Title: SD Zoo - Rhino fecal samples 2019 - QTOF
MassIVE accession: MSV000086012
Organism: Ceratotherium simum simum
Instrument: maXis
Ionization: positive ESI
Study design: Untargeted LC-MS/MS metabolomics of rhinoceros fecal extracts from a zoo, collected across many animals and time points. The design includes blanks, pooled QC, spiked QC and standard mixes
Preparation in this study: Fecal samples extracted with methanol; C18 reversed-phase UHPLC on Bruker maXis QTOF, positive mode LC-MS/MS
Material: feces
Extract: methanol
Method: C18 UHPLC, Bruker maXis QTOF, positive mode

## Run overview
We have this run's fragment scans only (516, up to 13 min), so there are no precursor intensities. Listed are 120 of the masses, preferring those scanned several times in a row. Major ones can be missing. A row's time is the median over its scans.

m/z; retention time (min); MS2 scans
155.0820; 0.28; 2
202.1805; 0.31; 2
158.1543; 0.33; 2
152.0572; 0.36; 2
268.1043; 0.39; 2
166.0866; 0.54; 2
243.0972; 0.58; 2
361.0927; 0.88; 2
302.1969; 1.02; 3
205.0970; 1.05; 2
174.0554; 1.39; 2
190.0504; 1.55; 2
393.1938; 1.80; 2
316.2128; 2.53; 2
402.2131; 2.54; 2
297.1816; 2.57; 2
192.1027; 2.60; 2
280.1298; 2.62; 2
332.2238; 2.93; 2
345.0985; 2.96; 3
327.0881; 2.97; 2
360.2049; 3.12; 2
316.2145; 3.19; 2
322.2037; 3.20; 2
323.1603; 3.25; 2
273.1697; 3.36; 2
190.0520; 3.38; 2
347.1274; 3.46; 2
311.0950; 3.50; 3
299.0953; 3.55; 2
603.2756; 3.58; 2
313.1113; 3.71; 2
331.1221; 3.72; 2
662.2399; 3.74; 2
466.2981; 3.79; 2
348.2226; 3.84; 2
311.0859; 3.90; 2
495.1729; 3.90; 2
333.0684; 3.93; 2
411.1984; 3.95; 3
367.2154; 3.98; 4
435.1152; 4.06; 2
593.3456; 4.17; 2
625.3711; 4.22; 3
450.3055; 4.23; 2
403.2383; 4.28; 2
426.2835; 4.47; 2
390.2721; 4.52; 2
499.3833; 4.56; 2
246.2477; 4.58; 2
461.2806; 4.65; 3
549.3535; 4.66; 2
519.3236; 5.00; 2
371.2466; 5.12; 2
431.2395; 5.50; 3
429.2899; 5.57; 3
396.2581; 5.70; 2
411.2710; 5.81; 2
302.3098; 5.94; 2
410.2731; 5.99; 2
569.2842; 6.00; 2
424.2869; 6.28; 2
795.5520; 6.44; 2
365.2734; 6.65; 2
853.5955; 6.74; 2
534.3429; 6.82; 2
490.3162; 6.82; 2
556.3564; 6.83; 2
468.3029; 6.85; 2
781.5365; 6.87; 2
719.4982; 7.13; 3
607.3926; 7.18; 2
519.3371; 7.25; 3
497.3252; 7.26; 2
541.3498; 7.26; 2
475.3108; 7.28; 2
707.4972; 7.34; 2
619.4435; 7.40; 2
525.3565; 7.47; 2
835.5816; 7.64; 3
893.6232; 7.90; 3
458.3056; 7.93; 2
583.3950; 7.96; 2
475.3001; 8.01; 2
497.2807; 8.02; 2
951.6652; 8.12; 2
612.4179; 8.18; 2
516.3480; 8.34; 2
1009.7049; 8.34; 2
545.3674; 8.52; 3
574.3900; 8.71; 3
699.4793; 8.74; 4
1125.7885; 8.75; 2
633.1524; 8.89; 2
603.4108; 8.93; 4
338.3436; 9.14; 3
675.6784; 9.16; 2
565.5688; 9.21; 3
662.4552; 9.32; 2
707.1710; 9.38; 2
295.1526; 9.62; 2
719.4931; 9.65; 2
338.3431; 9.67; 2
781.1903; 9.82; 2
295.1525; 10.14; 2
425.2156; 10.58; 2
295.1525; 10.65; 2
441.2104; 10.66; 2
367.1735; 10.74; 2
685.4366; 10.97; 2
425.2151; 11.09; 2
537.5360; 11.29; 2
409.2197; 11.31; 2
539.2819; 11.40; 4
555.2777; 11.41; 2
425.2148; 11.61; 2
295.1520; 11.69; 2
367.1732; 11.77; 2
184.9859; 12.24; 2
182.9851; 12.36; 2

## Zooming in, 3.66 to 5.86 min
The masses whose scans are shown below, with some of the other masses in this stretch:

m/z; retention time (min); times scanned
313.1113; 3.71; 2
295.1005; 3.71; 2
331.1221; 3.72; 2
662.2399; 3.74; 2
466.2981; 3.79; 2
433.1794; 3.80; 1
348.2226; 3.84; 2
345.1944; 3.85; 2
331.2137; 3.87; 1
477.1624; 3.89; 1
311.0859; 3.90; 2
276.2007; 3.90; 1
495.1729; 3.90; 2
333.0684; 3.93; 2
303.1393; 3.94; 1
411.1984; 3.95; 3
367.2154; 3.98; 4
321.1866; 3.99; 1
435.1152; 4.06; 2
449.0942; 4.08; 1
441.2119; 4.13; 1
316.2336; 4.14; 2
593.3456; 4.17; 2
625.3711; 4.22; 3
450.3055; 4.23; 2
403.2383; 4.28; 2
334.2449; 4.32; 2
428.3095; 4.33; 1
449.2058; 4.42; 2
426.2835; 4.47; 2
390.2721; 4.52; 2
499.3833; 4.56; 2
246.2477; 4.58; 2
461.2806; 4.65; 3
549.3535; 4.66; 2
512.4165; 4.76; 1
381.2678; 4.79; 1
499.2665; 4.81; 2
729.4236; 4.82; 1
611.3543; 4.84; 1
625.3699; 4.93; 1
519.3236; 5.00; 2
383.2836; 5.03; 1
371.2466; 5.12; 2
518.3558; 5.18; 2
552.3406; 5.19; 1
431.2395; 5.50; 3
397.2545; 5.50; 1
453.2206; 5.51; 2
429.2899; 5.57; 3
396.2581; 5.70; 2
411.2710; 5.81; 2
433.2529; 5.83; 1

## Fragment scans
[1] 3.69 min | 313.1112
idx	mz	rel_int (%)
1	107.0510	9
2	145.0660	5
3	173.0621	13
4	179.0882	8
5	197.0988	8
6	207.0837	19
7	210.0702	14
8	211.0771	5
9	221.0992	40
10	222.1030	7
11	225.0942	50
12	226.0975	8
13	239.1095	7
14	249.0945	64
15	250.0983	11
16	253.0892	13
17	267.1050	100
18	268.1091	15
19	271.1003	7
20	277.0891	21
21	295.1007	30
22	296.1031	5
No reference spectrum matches. No confident formula. Mass differences fit H2O to 295.1007, 2 H2O to 277.0891, CH2O2 to 267.1050, CH2O2 + H2O to 249.0945.

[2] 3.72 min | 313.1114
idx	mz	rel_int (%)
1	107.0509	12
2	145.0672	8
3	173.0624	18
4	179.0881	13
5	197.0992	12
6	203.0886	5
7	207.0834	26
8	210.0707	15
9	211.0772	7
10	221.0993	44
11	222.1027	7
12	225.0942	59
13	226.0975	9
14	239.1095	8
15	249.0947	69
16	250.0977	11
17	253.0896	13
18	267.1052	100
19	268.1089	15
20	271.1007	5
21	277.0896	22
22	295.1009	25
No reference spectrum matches. No confident formula. Mass differences fit H2O to 295.1009, 2 H2O to 277.0896, CH2O2 to 267.1052, CH2O2 + H2O to 249.0947. By mass alone: 107.0509 C7H7O+.

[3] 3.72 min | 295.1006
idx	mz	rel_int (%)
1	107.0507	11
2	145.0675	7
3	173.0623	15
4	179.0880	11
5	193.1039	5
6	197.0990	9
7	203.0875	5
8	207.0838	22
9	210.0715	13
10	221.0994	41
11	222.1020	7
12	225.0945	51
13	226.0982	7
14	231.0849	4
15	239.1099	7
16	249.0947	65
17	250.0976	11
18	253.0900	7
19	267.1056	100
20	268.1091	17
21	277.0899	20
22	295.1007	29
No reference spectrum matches. Ranked ion formulas (unconfirmed): C15H19O4S+, score 0.47. Mass differences fit H2O to 277.0899, CO to 267.1056, CH2O2 to 249.0947, C2H2O3 to 221.0994. By mass alone: 107.0507 C7H7O+.

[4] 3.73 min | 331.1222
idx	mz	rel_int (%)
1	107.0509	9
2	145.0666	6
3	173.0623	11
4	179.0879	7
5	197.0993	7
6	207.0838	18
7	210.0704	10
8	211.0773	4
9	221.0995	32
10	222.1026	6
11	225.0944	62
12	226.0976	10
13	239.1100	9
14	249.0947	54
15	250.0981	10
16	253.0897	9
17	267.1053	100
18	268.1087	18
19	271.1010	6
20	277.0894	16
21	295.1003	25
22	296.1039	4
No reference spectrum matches. Ranked ion formulas (unconfirmed): C16H19N4O2S+, score 0.14. Mass differences fit 2 H2O to 295.1003, 3 H2O to 277.0894, CH2O2 + H2O to 267.1053. By mass alone: 107.0509 C7H7O+.

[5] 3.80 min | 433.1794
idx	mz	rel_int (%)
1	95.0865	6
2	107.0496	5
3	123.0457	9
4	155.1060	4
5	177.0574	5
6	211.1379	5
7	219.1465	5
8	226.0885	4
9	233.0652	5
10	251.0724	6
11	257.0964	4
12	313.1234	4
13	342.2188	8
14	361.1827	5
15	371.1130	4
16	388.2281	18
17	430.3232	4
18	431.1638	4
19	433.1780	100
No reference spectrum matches. No confident formula. By mass alone: 123.0457 C7H7O2+, 95.0865 C7H11+.

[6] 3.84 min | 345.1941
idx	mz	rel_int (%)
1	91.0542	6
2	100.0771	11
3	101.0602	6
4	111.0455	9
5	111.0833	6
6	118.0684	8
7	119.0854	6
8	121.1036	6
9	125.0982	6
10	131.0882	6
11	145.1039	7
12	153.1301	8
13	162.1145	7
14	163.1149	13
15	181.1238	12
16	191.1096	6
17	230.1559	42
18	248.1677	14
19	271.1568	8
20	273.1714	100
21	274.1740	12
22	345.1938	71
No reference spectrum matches. No confident formula. By mass alone: 111.0455 C6H7O2+, 100.0771 C5H10NO+.

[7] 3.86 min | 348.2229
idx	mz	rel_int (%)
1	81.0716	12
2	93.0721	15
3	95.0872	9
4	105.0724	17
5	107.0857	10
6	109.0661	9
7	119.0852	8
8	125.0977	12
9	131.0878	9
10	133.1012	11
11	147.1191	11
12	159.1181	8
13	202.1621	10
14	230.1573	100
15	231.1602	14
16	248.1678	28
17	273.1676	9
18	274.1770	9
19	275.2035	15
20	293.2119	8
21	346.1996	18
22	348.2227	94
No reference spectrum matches. No confident formula. By mass alone: 159.1181 C12H15+, 125.0977 C8H13O+, 109.0661 C7H9O+, 107.0857 C8H11+, 95.0872 C7H11+.

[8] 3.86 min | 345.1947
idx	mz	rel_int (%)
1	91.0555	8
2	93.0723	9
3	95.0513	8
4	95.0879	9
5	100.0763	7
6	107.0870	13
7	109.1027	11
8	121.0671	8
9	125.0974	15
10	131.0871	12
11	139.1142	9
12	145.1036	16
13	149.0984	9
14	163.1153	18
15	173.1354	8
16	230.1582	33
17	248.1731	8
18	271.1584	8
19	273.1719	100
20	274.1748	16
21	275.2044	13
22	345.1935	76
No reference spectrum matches. No confident formula. By mass alone: 131.0871 C10H11+, 125.0974 C8H13O+, 109.1027 C8H13+, 107.0870 C8H11+, 91.0555 C7H7+.

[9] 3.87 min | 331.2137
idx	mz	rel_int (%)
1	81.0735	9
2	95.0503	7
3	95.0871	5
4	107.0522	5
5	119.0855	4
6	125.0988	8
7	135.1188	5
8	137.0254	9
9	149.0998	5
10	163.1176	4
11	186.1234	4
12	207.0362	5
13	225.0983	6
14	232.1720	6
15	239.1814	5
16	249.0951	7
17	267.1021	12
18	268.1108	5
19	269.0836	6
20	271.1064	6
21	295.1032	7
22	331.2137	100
Ion formula probably C17H31O6+. The call may need more than this one scan.

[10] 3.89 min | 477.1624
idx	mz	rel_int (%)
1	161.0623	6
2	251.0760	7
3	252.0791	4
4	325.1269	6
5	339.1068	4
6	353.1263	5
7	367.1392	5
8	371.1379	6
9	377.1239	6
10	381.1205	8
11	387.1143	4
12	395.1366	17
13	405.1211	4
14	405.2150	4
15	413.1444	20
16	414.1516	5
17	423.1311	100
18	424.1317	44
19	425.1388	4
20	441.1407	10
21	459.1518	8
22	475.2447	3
Level 4: C20H19F3N8O3 | [M+H]+.
Peaks: 459.1518 C20H18F3N8O2+ loss of H2O; 441.1407 C20H16F3N8O+ loss of 2 H2O; 423.1311 C20H14F3N8+ loss of 3 H2O; 413.1444 C19H16F3N8+ loss of CH2O2 + H2O; 377.1239 C18H16F3N4O2+ loss of C2H4N4O; 367.1392 C17H18F3N4O2+ loss of C3H2N4O; 161.0623 C7H10FO3+

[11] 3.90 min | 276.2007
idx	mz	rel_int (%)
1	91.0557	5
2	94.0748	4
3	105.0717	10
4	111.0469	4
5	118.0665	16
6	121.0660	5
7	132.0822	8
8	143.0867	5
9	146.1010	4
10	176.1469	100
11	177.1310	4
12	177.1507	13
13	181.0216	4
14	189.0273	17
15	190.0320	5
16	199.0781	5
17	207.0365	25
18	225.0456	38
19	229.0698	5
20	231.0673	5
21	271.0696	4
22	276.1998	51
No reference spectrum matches. No confident formula.

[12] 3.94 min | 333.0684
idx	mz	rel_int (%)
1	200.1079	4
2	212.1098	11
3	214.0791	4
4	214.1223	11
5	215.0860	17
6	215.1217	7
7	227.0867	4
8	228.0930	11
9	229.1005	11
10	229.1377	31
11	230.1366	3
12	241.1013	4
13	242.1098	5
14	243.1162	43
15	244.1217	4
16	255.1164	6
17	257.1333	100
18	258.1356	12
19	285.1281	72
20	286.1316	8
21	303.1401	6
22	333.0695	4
Likely metal adduct ion.

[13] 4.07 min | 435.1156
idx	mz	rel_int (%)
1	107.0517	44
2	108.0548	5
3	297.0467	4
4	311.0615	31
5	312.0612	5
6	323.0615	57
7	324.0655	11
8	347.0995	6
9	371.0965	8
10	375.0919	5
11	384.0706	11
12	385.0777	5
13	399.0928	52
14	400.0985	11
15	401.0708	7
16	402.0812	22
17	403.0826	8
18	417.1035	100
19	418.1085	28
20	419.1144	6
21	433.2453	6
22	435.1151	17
Formula only (level 4): C20H12F2N8O2, [M+H]+.
Peaks: 435.1151 precursor; 417.1035 C20H11F2N8O+ loss of H2O; 399.0928 C20H9F2N8+ loss of 2 H2O; 375.0919 C18H9F2N8+ loss of C2H4O2; 347.0995 C16H11N8O2+ loss of C4H2F2; 312.0612 C16H8F2N3O2+ loss of C4H5N5

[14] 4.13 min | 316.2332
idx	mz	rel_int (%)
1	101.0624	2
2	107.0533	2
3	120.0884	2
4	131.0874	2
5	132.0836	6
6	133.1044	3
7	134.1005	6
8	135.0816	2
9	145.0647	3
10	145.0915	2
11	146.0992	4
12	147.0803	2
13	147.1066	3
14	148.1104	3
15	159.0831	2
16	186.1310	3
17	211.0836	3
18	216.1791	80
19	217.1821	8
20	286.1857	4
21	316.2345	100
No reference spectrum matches. Ranked ion formulas (unconfirmed): C17H34NO2S+, score 0.12.

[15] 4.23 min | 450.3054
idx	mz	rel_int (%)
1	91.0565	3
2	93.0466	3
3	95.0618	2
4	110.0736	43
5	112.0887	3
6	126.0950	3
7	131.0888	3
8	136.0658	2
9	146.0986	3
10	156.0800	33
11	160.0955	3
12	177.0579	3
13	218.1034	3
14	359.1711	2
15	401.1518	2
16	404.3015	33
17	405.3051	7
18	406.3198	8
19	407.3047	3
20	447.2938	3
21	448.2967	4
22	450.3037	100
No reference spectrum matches. No confident formula. Mass differences fit CH2O2 to 404.3015. By mass alone: 95.0618 C5H7N2+.

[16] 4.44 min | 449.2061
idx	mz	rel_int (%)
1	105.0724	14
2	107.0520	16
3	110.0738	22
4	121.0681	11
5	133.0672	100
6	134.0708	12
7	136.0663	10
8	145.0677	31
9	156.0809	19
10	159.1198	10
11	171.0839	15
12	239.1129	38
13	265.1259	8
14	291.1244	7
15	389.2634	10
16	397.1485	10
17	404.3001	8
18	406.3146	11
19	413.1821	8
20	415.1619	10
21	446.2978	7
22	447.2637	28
Ion formula probably C24H28F3N2O3+.
Peaks: 415.1619 C23H22F3N2O2+; 265.1259 C15H18FO3+ loss of C9H10F2N2; 171.0839 C6H13F2O3+; 159.1198 C9H16FO+; 156.0809 C11H10N+; 145.0677 C7H10FO2+; 133.0672 C6H10FO2+; 107.0520 C4H8FO2+; 105.0724 C5H10FO+

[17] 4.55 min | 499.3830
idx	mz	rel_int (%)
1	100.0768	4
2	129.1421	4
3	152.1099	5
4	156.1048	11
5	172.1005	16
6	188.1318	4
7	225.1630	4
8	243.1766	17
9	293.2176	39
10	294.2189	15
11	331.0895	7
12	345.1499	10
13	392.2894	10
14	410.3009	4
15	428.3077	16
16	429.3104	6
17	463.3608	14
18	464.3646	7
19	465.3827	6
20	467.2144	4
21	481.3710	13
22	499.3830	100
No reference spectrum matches. No confident formula. Mass differences fit H2O to 481.3710, 2 H2O to 463.3608.

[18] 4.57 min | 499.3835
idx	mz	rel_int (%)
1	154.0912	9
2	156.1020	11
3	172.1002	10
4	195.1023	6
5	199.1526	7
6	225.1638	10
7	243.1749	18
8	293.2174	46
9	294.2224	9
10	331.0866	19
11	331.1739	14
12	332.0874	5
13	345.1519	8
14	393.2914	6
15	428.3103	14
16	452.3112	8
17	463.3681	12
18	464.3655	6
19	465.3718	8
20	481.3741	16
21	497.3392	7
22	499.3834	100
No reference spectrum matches. No confident formula. Mass differences fit H2O to 481.3741.

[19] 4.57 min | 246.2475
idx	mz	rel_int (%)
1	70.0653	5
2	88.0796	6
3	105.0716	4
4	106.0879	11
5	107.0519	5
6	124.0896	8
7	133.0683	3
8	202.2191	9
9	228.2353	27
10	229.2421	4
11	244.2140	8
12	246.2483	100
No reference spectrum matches. No confident formula.

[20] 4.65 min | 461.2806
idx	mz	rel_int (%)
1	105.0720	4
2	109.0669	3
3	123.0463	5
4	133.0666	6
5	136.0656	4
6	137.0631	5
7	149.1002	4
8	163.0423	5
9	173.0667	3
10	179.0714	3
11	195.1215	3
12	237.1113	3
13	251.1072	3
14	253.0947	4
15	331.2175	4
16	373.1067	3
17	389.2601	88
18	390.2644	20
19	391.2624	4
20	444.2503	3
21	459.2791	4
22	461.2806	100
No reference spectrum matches. Ranked ion formulas (unconfirmed): C21H41N4O5S+, score 0.22.

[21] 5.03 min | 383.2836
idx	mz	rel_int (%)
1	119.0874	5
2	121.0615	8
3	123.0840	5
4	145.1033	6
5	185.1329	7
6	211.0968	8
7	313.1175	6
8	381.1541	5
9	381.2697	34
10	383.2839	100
Ion formula probably C22H39O5+. This scan alone may not settle the call.

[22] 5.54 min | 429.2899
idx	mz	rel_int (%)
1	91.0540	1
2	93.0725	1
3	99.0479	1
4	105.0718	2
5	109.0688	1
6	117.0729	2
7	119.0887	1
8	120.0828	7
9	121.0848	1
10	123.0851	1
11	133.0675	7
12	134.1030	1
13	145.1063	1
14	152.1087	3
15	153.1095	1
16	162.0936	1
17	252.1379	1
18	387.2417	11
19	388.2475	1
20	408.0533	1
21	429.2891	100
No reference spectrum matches. No confident formula. Mass differences fit C3H6 to 387.2417. By mass alone: 152.1087 C9H14NO+.

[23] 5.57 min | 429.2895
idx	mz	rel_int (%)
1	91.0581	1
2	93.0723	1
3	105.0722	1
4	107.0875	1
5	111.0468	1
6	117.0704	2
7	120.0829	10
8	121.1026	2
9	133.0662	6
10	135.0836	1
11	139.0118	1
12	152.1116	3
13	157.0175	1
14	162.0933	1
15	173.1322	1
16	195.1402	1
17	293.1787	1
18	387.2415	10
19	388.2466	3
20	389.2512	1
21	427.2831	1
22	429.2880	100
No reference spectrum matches. No confident formula. Mass differences fit C3H6 to 387.2415. By mass alone: 121.1026 C9H13+, 117.0704 C9H9+.

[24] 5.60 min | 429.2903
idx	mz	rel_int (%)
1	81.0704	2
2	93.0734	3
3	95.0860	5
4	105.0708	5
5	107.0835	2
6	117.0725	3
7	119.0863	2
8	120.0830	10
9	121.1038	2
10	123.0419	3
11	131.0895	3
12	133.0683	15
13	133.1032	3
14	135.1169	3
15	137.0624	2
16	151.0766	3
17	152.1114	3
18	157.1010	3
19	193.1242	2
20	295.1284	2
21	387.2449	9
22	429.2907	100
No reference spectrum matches. No confident formula. Mass differences fit C3H6 to 387.2449. By mass alone: 119.0863 C9H11+, 105.0708 C8H9+, 95.0860 C7H11+, 81.0704 C6H9+.

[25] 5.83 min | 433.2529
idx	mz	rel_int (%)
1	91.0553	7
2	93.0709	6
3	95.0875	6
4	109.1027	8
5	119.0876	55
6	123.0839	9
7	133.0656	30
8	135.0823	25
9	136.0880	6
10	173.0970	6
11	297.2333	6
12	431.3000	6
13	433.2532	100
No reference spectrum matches. No confident formula. By mass alone: 135.0823 C9H11O+, 109.1027 C8H13+, 93.0709 C7H9+, 91.0553 C7H7+.

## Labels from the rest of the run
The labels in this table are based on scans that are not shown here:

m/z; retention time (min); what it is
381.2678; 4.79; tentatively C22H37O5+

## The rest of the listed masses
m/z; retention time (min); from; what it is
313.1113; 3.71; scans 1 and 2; unlabelled
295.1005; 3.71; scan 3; unlabelled
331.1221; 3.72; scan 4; unlabelled
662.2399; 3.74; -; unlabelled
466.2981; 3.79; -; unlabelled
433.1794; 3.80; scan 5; unlabelled
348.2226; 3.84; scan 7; unlabelled
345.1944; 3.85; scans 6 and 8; unlabelled
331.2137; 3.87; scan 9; tentatively C17H31O6+
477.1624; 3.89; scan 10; probably C20H19F3N8O3 [M+H]+
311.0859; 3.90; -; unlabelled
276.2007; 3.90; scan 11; unlabelled
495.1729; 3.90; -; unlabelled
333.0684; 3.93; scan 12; probably a metal adduct ion
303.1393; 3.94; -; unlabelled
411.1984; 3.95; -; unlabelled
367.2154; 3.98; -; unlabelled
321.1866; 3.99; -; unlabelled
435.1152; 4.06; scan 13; probably C20H12F2N8O2 [M+H]+
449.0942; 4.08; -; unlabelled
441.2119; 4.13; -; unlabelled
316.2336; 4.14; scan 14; unlabelled
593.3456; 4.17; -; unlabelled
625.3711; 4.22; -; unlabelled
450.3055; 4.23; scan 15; unlabelled
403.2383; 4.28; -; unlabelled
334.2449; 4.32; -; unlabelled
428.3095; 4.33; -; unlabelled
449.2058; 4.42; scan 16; tentatively C24H28F3N2O3+
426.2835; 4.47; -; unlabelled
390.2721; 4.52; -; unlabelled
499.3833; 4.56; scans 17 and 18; unlabelled
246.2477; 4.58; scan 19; unlabelled
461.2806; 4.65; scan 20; unlabelled
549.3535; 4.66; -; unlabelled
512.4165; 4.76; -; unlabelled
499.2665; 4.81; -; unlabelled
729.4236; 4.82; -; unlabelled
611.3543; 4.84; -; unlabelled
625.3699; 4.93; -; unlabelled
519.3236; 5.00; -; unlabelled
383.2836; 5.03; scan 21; tentatively C22H39O5+
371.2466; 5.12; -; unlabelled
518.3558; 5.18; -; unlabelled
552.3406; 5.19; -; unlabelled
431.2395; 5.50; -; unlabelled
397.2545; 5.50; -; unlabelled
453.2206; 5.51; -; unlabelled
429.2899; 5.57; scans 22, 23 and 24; unlabelled
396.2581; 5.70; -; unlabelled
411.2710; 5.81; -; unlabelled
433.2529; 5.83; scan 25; unlabelled